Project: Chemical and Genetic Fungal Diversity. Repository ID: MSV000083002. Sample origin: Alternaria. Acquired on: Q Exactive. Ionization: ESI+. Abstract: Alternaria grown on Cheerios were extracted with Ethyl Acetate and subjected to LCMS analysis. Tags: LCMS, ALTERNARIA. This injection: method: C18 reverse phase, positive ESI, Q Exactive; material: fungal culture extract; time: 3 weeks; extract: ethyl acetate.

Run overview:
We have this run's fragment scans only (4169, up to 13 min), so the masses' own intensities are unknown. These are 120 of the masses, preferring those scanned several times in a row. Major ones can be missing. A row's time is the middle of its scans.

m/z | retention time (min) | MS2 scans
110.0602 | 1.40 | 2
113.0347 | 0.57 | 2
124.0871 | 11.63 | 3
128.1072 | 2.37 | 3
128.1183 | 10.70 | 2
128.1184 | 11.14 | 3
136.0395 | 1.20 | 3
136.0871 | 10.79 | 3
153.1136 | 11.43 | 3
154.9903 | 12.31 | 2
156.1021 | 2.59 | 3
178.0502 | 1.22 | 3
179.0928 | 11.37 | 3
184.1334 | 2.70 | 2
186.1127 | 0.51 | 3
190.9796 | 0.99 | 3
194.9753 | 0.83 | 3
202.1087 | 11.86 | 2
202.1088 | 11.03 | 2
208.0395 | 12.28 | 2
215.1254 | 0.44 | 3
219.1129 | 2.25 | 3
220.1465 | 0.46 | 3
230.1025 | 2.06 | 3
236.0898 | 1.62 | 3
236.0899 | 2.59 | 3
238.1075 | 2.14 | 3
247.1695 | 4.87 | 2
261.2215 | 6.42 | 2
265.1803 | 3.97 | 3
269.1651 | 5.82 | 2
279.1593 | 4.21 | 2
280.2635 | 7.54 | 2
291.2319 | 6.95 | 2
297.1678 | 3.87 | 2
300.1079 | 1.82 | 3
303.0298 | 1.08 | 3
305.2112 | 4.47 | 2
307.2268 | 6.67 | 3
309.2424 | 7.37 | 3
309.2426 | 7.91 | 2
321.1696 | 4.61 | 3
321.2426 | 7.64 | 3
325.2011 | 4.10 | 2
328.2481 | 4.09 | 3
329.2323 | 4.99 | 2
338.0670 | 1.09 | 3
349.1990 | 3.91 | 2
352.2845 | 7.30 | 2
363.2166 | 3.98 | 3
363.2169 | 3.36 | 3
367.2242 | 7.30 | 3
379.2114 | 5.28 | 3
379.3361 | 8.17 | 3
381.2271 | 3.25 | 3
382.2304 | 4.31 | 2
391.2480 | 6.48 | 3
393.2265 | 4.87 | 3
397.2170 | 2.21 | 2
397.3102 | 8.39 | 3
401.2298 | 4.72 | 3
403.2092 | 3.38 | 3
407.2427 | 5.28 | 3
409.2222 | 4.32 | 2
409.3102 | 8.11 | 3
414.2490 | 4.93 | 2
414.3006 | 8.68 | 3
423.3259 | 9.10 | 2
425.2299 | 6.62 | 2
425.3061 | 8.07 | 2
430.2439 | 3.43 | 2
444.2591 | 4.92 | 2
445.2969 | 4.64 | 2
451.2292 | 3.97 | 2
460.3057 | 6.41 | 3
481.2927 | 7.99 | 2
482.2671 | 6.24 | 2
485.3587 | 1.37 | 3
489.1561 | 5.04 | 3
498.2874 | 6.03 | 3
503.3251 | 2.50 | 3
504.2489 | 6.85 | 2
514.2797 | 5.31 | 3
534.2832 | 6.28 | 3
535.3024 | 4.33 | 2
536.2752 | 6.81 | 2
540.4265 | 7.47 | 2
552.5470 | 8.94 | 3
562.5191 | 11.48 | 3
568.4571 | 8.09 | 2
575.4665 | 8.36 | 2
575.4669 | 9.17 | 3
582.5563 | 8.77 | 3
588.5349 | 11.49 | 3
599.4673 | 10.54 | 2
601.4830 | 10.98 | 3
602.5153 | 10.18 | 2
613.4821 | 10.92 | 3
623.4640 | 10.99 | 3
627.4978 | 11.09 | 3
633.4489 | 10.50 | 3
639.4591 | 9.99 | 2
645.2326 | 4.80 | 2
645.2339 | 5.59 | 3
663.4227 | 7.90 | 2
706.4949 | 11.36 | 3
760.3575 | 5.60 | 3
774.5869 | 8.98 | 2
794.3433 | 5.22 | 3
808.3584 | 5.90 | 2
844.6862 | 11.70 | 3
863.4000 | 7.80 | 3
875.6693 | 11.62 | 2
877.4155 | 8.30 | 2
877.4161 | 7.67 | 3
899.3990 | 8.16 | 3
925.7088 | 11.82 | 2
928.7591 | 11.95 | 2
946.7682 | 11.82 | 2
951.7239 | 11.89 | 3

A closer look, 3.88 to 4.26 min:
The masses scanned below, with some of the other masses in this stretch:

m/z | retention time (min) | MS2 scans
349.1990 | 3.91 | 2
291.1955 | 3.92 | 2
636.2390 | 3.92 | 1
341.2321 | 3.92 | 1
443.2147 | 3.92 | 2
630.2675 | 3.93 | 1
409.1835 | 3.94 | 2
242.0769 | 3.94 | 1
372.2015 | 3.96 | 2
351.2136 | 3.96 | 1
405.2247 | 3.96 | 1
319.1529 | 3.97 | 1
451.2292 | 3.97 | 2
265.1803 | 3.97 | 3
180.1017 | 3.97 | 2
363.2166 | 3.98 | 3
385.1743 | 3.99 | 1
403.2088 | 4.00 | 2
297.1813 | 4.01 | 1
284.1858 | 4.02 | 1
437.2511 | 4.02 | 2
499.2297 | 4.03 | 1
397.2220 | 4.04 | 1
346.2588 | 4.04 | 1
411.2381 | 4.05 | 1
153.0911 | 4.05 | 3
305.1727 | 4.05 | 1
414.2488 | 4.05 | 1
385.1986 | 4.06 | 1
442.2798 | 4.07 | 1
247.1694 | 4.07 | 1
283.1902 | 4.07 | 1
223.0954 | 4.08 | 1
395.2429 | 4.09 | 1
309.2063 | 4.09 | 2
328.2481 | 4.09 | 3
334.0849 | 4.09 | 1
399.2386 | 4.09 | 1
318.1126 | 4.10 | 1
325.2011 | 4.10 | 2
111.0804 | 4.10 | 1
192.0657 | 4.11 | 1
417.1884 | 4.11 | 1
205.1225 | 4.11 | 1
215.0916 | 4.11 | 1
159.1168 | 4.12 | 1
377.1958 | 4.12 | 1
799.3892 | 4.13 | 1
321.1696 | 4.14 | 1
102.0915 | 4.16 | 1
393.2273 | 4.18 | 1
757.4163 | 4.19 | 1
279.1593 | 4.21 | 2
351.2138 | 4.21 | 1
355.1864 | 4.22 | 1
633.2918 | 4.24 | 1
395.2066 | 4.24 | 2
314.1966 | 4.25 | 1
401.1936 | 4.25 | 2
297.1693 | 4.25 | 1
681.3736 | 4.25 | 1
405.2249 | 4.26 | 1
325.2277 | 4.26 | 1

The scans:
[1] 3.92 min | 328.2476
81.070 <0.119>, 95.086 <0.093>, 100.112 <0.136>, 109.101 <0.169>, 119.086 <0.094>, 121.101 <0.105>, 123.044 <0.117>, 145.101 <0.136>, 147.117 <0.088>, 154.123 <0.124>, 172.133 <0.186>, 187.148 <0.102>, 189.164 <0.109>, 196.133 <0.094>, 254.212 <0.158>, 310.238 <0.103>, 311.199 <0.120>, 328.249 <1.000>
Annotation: The ion is C18H34NO4+. This scan alone may not settle the call. (p = 0.94).
Fragment ions: 328.249 C18H34NO4+ (precursor); 310.238 C18H32NO3+ (loss of H2O); 254.212 C15H28NO2+ (loss of C3H6O2); 196.133 C11H18NO2+; 172.133 C9H18NO2+; 154.123 C9H16NO+; 147.117 C11H15+; 145.101 C11H13+; 123.044 C7H7O2+; 119.086 C9H11+; 109.101 C8H13+; 95.086 C7H11+; 81.070 C6H9+

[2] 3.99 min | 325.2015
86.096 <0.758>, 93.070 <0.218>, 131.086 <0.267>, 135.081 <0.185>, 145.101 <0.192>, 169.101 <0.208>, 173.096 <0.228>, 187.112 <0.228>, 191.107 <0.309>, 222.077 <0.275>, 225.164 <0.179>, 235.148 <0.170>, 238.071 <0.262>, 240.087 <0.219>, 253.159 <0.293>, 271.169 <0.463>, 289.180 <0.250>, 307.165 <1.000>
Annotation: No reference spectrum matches. No confident formula. Precursor loses 2 H2O to 289.180, 3 H2O to 271.169. Low-mass fragments fit 145.101 C11H13+, 135.081 C9H11O+, 131.086 C10H11+, 93.070 C7H9+, 86.096 C5H12N+. Commonly read as 86.096 (leucine or isoleucine immonium), though other structures fit.

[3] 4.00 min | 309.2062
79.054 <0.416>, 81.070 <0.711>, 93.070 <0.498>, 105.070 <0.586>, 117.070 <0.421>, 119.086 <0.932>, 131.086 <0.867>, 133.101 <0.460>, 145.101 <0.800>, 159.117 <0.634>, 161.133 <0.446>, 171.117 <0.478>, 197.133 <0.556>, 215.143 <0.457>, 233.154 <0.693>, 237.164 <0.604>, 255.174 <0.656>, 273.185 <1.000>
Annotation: The ion is C18H29O4+. (p = 0.98).
Possible structures for C18H28O4 [M+H]+ (probability): CC(=O)CCCC(O)C=CC=CC=CC(O)CCCC(C)=O (in silico), p=5%; CCC(O)C=CC1CCC(O)C1CC#CCCCCC(=O)O, p=4%; CCC(O)C1CC1C1CC2OC2C1C=CCCCCC(=O)O, p=4%; 6,7,16-trihydroxyoctadeca-8,10,12,14-tetraen-2-one, CCC(O)C=CC=CC=CC=CC(O)C(O)CCCC(C)=O, p=3%; not listed, p=84%
Fragment ions: 273.185 C18H25O2+ (loss of 2 H2O); 255.174 C18H23O+ (loss of 3 H2O); 237.164 C18H21+; 233.154 C15H21O2+ (loss of C3H8O2); 215.143 C15H19O+; 197.133 C15H17+; 161.133 C12H17+; 159.117 C12H15+; 145.101 C11H13+; 133.101 C10H13+; 131.086 C10H11+; 119.086 C9H11+; 117.070 C9H9+; 105.070 C8H9+; 93.070 C7H9+; 81.070 C6H9+; 79.054 C6H7+

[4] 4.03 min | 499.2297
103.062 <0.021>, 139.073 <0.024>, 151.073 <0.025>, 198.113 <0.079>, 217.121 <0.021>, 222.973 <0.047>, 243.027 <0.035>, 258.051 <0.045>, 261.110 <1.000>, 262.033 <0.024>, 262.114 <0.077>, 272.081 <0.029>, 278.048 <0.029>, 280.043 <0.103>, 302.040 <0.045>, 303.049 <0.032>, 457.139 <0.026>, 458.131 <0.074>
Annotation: Best ion formula, uncertain: C26H36NaO8+. (p = 0.86).
Fragment ions: 261.110 C13H18NaO4+

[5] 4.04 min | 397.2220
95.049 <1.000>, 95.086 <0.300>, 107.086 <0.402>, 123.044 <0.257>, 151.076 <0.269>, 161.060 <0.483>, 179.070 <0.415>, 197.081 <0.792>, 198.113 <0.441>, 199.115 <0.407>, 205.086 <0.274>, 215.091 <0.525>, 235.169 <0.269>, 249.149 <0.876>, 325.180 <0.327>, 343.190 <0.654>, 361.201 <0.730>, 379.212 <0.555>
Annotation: Likely formula C21H32O7 ([M+H]+, ion C21H33O7+). (p = 0.78).
Fragment ions: 379.212 C21H31O6+ (loss of H2O); 361.201 C21H29O5+ (loss of 2 H2O); 343.190 C21H27O4+ (loss of 3 H2O); 325.180 C21H25O3+; 249.149 C15H21O3+; 235.169 C15H23O2+; 215.091 C10H15O5+; 205.086 C12H13O3+; 197.081 C10H13O4+; 179.070 C10H11O3+; 161.060 C10H9O2+; 151.076 C9H11O2+; 123.044 C7H7O2+; 107.086 C8H11+; 95.086 C7H11+; 95.049 C6H7O+

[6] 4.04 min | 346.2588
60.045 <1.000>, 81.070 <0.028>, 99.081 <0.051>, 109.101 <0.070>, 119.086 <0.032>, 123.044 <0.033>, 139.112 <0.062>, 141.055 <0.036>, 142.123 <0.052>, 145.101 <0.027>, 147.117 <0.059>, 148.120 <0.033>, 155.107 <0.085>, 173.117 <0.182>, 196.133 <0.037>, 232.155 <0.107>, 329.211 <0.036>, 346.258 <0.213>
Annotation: Best ion formula, uncertain: C18H36NO5+. This ion alone may not settle the call. (p = 0.57).
Fragment ions: 346.258 C18H36NO5+ (precursor); 232.155 C11H22NO4+; 173.117 C9H17O3+; 155.107 C9H15O2+; 147.117 C11H15+; 142.123 C8H16NO+; 139.112 C9H15O+; 109.101 C8H13+; 99.081 C6H11O+; 60.045 C2H6NO+

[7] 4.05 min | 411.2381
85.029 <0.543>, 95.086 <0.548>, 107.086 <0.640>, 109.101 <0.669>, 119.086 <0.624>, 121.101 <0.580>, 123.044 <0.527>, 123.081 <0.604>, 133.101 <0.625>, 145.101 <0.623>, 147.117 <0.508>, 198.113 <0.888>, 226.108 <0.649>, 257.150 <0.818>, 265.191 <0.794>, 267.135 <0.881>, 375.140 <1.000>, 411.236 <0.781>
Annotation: Likely formula C22H34O7 ([M+H]+, ion C22H35O7+). This scan alone may not settle the call. (p = 0.79).
Fragment ions: 411.236 C22H35O7+ (precursor); 147.117 C11H15+; 145.101 C11H13+; 133.101 C10H13+; 123.081 C8H11O+; 123.044 C7H7O2+; 119.086 C9H11+; 109.101 C8H13+; 107.086 C8H11+; 95.086 C7H11+; 85.029 C4H5O2+

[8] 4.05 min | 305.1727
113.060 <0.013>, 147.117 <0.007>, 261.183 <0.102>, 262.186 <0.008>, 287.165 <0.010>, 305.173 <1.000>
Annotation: Likely formula C16H26O4 ([M+Na]+, ion C16H26NaO4+). (p = 0.97).
Fragment ions: 305.173 C16H26NaO4+ (precursor); 261.183 C15H26NaO2+ (loss of CO2); 147.117 C11H15+; 113.060 C6H9O2+

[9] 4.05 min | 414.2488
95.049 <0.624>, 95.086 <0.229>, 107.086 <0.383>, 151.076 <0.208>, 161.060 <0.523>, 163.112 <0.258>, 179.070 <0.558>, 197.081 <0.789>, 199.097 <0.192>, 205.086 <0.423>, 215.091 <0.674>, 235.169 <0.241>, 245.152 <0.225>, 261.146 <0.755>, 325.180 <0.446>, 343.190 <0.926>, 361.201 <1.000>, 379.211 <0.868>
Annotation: Appears at about the same time as scan 5, and together they fit one molecule, C21H32O7, as [M+H]+ there and [M+NH4]+ here. The ion is then C21H36NO7+.
Fragment ions: 379.211 C21H31O6+ (loss of H2O + NH3); 361.201 C21H29O5+ (loss of 2 H2O + NH3); 343.190 C21H27O4+; 325.180 C21H25O3+; 235.169 C15H23O2+; 215.091 C10H15O5+; 205.086 C12H13O3+; 199.097 C10H15O4+; 197.081 C10H13O4+; 179.070 C10H11O3+; 163.112 C11H15O+; 161.060 C10H9O2+; 151.076 C9H11O2+; 107.086 C8H11+; 95.086 C7H11+; 95.049 C6H7O+

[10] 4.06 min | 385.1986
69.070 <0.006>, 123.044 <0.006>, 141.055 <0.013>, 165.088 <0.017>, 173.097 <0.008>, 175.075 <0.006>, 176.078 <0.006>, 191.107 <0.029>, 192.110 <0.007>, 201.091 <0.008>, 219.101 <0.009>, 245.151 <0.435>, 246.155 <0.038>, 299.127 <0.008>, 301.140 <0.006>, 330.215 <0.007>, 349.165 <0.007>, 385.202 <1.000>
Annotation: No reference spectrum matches. No confident formula.

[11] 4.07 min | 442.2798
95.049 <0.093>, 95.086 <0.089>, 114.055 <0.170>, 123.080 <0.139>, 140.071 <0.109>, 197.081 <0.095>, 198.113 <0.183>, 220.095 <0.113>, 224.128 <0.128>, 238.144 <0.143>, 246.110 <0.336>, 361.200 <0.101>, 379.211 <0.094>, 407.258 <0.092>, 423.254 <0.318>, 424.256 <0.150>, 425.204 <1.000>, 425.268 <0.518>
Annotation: Best ion formula, uncertain: C23H40NO7+. This scan alone may not settle the call.

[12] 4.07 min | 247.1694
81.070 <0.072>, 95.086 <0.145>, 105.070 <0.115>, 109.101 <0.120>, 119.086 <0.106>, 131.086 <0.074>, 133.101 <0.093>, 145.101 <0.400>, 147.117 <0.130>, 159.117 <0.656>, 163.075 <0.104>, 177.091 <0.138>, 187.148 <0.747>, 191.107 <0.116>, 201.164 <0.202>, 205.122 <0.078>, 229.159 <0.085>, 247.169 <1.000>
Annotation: The ion is C16H23O2+. (p = 1.00).
Fragment ions: 247.169 C16H23O2+ (precursor); 229.159 C16H21O+ (loss of H2O); 205.122 C13H17O2+ (loss of C3H6); 201.164 C15H21+ (loss of CH2O2); 191.107 C12H15O2+ (loss of C4H8); 187.148 C14H19+ (loss of C2H4O2); 177.091 C11H13O2+ (loss of C5H10); 163.075 C10H11O2+ (loss of C6H12); 159.117 C12H15+ (loss of C4H8O2); 147.117 C11H15+; 145.101 C11H13+; 133.101 C10H13+; 131.086 C10H11+; 119.086 C9H11+; 109.101 C8H13+; 105.070 C8H9+; 95.086 C7H11+; 81.070 C6H9+

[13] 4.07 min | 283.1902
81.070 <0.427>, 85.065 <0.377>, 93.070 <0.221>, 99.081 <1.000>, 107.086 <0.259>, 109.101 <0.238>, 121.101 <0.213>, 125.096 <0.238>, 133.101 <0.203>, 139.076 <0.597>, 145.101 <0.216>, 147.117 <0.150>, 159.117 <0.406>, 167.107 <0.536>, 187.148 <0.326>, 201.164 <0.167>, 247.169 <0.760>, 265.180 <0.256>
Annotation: Elutes with scan 8, and together they fit one molecule, C16H26O4, as [M+Na]+ there and [M+H]+ here. The ion is then C16H27O4+.
Fragment ions: 265.180 C16H25O3+ (loss of H2O); 247.169 C16H23O2+ (loss of 2 H2O); 201.164 C15H21+; 187.148 C14H19+; 167.107 C10H15O2+; 147.117 C11H15+; 145.101 C11H13+; 139.076 C8H11O2+; 133.101 C10H13+; 125.096 C8H13O+; 109.101 C8H13+; 107.086 C8H11+; 99.081 C6H11O+; 93.070 C7H9+; 85.065 C5H9O+; 81.070 C6H9+

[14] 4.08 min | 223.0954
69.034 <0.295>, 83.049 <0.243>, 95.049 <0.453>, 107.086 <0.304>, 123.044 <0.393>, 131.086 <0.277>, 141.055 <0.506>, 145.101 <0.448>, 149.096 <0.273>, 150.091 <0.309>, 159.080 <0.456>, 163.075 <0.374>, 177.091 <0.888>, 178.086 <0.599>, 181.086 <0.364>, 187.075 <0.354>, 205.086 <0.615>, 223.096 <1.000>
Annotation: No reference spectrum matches. No confident formula. Precursor loses H2O to 205.086, CH2O2 to 177.091, C2H4O2 to 163.075, CH2O2 + H2O to 159.080. Low-mass fragments fit 150.091 C9H12NO+, 149.096 C10H13O+, 145.101 C11H13+, 141.055 C7H9O3+, 131.086 C10H11+, 123.044 C7H7O2+, 107.086 C8H11+, 95.049 C6H7O+, 83.049 C5H7O+, 69.034 C4H5O+.

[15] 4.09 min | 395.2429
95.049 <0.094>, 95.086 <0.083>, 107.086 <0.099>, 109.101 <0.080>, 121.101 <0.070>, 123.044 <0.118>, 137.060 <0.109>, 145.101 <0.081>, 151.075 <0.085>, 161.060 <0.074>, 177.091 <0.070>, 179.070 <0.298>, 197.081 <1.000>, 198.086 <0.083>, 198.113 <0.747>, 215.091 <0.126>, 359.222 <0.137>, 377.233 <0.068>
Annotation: Best ion formula, uncertain: C22H35O6+. (p = 0.61).
Fragment ions: 377.233 C22H33O5+ (loss of H2O); 359.222 C22H31O4+ (loss of 2 H2O); 215.091 C10H15O5+; 197.081 C10H13O4+; 179.070 C10H11O3+; 177.091 C11H13O2+; 161.060 C10H9O2+; 151.075 C9H11O2+; 145.101 C11H13+; 137.060 C8H9O2+; 123.044 C7H7O2+; 109.101 C8H13+; 107.086 C8H11+; 95.086 C7H11+; 95.049 C6H7O+

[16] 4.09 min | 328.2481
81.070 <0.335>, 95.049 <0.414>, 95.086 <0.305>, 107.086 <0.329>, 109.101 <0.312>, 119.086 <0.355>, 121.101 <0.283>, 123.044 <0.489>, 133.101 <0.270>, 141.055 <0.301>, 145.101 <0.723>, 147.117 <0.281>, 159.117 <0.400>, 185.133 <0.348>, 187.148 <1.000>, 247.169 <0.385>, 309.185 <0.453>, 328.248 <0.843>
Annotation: Likely formula C18H30O4 ([M+NH4]+, ion C18H34NO4+). (p = 0.72).
Fragment ions: 328.248 C18H34NO4+ (precursor); 247.169 C16H23O2+; 159.117 C12H15+; 147.117 C11H15+; 145.101 C11H13+; 141.055 C7H9O3+; 133.101 C10H13+; 123.044 C7H7O2+; 119.086 C9H11+; 109.101 C8H13+; 107.086 C8H11+; 95.086 C7H11+; 95.049 C6H7O+; 81.070 C6H9+

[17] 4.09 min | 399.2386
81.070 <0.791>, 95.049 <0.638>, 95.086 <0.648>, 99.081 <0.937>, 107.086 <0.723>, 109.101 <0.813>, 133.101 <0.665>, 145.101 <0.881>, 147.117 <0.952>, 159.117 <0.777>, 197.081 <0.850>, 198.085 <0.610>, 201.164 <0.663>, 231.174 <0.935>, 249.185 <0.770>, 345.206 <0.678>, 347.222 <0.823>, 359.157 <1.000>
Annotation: The ion is C21H35O7+. This ion alone may not settle the call. (p = 0.90).
Fragment ions: 345.206 C21H29O4+ (loss of 3 H2O); 249.185 C16H25O2+; 231.174 C16H23O+; 201.164 C15H21+; 197.081 C10H13O4+; 159.117 C12H15+; 147.117 C11H15+; 145.101 C11H13+; 133.101 C10H13+; 109.101 C8H13+; 107.086 C8H11+; 99.081 C6H11O+; 95.086 C7H11+; 95.049 C6H7O+; 81.070 C6H9+

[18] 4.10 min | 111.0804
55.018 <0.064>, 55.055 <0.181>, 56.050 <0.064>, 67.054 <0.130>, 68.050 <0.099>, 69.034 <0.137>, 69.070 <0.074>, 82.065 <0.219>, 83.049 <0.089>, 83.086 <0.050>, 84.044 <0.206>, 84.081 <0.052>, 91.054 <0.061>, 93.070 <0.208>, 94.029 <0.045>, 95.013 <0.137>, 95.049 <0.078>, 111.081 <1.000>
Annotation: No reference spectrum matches. No confident formula. Precursor loses H2O to 93.070, C2H4 to 83.049, C2H2O to 69.070, C3H6 to 69.034. Low-mass fragments fit 95.049 C6H7O+, 93.070 C7H9+, 83.086 C6H11+, 83.049 C5H7O+, 82.065 C5H8N+, 69.070 C5H9+, 69.034 C4H5O+, 68.050 C4H6N+, 67.054 C5H7+, 56.050 C3H6N+, 55.055 C4H7+, 55.018 C3H3O+.

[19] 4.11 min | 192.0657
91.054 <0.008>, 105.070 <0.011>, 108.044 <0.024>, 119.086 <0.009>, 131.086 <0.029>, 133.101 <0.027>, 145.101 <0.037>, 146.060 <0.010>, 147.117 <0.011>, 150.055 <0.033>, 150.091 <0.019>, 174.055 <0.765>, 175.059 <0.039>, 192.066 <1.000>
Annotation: The ion is C10H10NO3+. (p = 1.00).
Fragment ions: 192.066 C10H10NO3+ (precursor); 174.055 C10H8NO2+ (loss of H2O); 150.055 C8H8NO2+ (loss of C2H2O)

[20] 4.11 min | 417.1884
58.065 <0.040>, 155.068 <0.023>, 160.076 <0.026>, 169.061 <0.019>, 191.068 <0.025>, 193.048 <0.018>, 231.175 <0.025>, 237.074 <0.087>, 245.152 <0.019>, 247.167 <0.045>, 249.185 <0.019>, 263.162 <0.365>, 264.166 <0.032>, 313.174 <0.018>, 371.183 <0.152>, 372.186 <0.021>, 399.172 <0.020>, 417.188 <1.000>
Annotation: Likely formula C21H30O7 ([M+Na]+, ion C21H30NaO7+). (p = 0.88).
Fragment ions: 417.188 C21H30NaO7+ (precursor); 371.183 C20H28NaO5+ (loss of CH2O2); 263.162 C14H24NaO3+; 249.185 C16H25O2+; 247.167 C14H24NaO2+; 245.152 C14H22NaO2+; 237.074 C10H14NaO5+; 231.175 C16H23O+; 193.048 C8H10NaO4+; 191.068 C9H12NaO3+; 155.068 C6H12NaO3+

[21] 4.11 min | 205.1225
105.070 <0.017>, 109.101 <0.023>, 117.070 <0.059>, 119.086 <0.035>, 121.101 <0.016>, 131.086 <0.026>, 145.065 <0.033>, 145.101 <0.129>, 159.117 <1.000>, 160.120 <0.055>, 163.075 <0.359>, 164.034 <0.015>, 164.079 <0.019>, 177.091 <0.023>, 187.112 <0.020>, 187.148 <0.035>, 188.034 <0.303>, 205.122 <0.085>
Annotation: The ion is C13H17O2+. (p = 1.00).
Possible structures for C13H18O3 [M+H-H2O]+ (probability): 2-Hydroxyibuprofen, CC(C(=O)O)c1ccc(CC(C)(C)O)cc1, p=26%; 1-Hydroxyibuprofen, CC(C(=O)O)c1ccc(C(O)C(C)C)cc1, p=3%; not listed, p=71%
Fragment ions: 205.122 C13H17O2+ (precursor); 163.075 C10H11O2+ (loss of C3H6); 159.117 C12H15+ (loss of CH2O2); 145.101 C11H13+ (loss of C2H4O2); 117.070 C9H9+ (loss of C4H8O2)

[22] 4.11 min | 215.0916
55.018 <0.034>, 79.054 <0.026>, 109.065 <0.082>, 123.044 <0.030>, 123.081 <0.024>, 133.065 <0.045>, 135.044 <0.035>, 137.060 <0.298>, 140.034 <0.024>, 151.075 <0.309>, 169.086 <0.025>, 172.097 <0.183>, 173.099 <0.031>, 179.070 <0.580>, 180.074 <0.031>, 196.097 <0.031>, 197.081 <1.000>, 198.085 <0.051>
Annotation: The ion is C10H15O5+. (p = 1.00).
Fragment ions: 197.081 C10H13O4+ (loss of H2O); 179.070 C10H11O3+ (loss of 2 H2O); 151.075 C9H11O2+ (loss of CH2O2 + H2O); 137.060 C8H9O2+ (loss of C2H6O3); 133.065 C9H9O+; 109.065 C7H9O+

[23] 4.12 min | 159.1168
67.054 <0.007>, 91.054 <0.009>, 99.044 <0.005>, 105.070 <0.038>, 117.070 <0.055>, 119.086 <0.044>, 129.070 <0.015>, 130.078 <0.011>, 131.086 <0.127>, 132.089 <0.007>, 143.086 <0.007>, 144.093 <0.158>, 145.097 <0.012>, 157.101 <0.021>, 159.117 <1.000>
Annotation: The ion is C12H15+. (p = 1.00).
Fragment ions: 159.117 C12H15+ (precursor); 144.093 C11H12+•; 143.086 C11H11+ (loss of CH4); 131.086 C10H11+ (loss of C2H4); 129.070 C10H9+ (loss of C2H6); 119.086 C9H11+ (loss of C3H4); 117.070 C9H9+ (loss of C3H6); 105.070 C8H9+ (loss of C4H6); 91.054 C7H7+ (loss of C5H8); 67.054 C5H7+ (loss of C7H8)

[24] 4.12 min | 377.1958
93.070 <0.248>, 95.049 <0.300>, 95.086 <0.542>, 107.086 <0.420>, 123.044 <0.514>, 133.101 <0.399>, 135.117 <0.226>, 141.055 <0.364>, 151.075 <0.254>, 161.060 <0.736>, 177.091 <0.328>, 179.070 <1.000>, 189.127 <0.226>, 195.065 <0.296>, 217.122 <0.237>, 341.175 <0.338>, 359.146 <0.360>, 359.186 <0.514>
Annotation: Best ion formula, uncertain: C21H29O6+. (p = 0.60).
Fragment ions: 359.186 C21H27O5+ (loss of H2O); 341.175 C21H25O4+ (loss of 2 H2O); 217.122 C14H17O2+; 195.065 C10H11O4+; 189.127 C13H17O+; 179.070 C10H11O3+; 177.091 C11H13O2+; 161.060 C10H9O2+; 151.075 C9H11O2+; 141.055 C7H9O3+; 135.117 C10H15+; 133.101 C10H13+; 123.044 C7H7O2+; 107.086 C8H11+; 95.086 C7H11+; 95.049 C6H7O+; 93.070 C7H9+

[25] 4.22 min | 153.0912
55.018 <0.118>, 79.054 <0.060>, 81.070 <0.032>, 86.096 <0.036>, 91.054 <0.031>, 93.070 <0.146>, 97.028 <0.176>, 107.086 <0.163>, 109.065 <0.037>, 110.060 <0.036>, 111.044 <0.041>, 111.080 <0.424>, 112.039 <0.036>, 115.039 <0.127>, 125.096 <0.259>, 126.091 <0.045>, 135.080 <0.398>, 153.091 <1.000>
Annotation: The ion is C9H13O2+. (p = 1.00).
Fragment ions: 153.091 C9H13O2+ (precursor); 135.080 C9H11O+ (loss of H2O); 125.096 C8H13O+ (loss of CO); 111.080 C7H11O+ (loss of C2H2O); 111.044 C6H7O2+ (loss of C3H6); 109.065 C7H9O+ (loss of C2H4O); 107.086 C8H11+ (loss of CH2O2); 97.028 C5H5O2+ (loss of C4H8); 93.070 C7H9+ (loss of C2H4O2); 91.054 C7H7+ (loss of C2H6O2); 81.070 C6H9+ (loss of C3H4O2); 79.054 C6H7+ (loss of C3H6O2); 55.018 C3H3O+ (loss of C6H10O)

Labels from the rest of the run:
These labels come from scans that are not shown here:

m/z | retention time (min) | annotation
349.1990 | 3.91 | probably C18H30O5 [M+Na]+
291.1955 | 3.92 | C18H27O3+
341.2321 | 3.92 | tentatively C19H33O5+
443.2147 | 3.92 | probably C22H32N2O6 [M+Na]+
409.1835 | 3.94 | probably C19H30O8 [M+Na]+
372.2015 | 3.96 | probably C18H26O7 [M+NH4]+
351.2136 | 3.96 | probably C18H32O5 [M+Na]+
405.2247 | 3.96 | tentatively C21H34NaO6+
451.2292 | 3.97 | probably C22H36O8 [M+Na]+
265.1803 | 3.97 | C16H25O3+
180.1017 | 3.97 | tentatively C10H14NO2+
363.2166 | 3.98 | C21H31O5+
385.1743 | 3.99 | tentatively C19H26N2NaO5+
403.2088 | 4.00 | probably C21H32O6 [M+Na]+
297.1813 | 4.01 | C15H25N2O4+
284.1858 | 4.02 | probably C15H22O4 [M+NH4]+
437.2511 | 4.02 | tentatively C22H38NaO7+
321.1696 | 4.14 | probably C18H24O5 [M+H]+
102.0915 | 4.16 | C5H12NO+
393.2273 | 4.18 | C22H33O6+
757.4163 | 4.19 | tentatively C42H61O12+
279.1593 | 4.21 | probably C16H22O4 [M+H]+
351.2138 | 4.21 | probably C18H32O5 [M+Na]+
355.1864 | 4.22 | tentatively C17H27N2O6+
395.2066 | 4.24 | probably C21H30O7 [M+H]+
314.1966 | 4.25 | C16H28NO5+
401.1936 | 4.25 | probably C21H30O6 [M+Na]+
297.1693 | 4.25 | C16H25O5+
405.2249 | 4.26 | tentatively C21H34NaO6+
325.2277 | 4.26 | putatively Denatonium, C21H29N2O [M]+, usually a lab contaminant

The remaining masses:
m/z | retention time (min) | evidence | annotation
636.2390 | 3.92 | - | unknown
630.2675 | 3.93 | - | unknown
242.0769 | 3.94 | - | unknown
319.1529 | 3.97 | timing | probably [M+H-2H2O]+ of the molecule that gives 372.2015 (C18H26O7)
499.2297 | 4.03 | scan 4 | tentatively C26H36NaO8+
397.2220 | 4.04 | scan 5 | probably C21H32O7 [M+H]+
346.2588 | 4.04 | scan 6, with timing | probably [M+NH4]+ of the molecule that gives 351.2136 (C18H32O5)
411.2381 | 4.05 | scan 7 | probably C22H34O7 [M+H]+
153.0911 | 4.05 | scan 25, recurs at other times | C9H13O2+ (perhaps background, or a peak's tail)
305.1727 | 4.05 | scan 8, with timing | probably [M+Na]+ of the molecule that gives 283.1902 (C16H26O4)
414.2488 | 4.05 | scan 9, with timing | probably [M+NH4]+ of the molecule that gives 397.2220 (C21H32O7)
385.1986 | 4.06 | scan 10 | unknown
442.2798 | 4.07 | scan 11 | tentatively C23H40NO7+
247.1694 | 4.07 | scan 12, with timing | probably [M+H-2H2O]+ of the molecule that gives 283.1902 (C16H26O4)
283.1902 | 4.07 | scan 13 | probably C16H26O4 [M+H]+
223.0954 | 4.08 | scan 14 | unknown
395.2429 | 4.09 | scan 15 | tentatively C22H35O6+
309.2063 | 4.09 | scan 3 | C18H29O4+
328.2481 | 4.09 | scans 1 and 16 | probably C18H30O4 [M+NH4]+
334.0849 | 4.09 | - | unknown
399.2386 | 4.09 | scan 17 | probably C21H35O7+
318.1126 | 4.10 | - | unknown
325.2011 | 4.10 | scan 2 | unknown
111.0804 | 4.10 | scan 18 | unknown
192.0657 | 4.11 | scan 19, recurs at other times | C10H10NO3+ (perhaps background, or a peak's tail)
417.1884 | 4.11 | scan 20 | probably C21H30O7 [M+Na]+
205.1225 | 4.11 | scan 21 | C13H17O2+
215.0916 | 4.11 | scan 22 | C10H15O5+
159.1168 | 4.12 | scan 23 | C12H15+
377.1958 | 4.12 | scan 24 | tentatively C21H29O6+
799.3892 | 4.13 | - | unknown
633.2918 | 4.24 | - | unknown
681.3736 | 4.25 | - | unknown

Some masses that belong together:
- At 3.96 min, 2 masses probably come from one molecule, C18H26O7: 372.2015 [M+NH4]+ and 319.1529 [M+H-2H2O]+.
- At 3.96 min, 2 masses probably come from one molecule, C18H32O5: 351.2136 [M+Na]+ and 346.2588 [M+NH4]+.
- At 4.04 min, 2 masses probably come from one molecule, C21H32O7: 397.2220 [M+H]+ and 414.2488 [M+NH4]+.
- At 4.07 min, 3 masses probably come from one molecule, C16H26O4: 283.1902 [M+H]+, 305.1727 [M+Na]+ and 247.1694 [M+H-2H2O]+.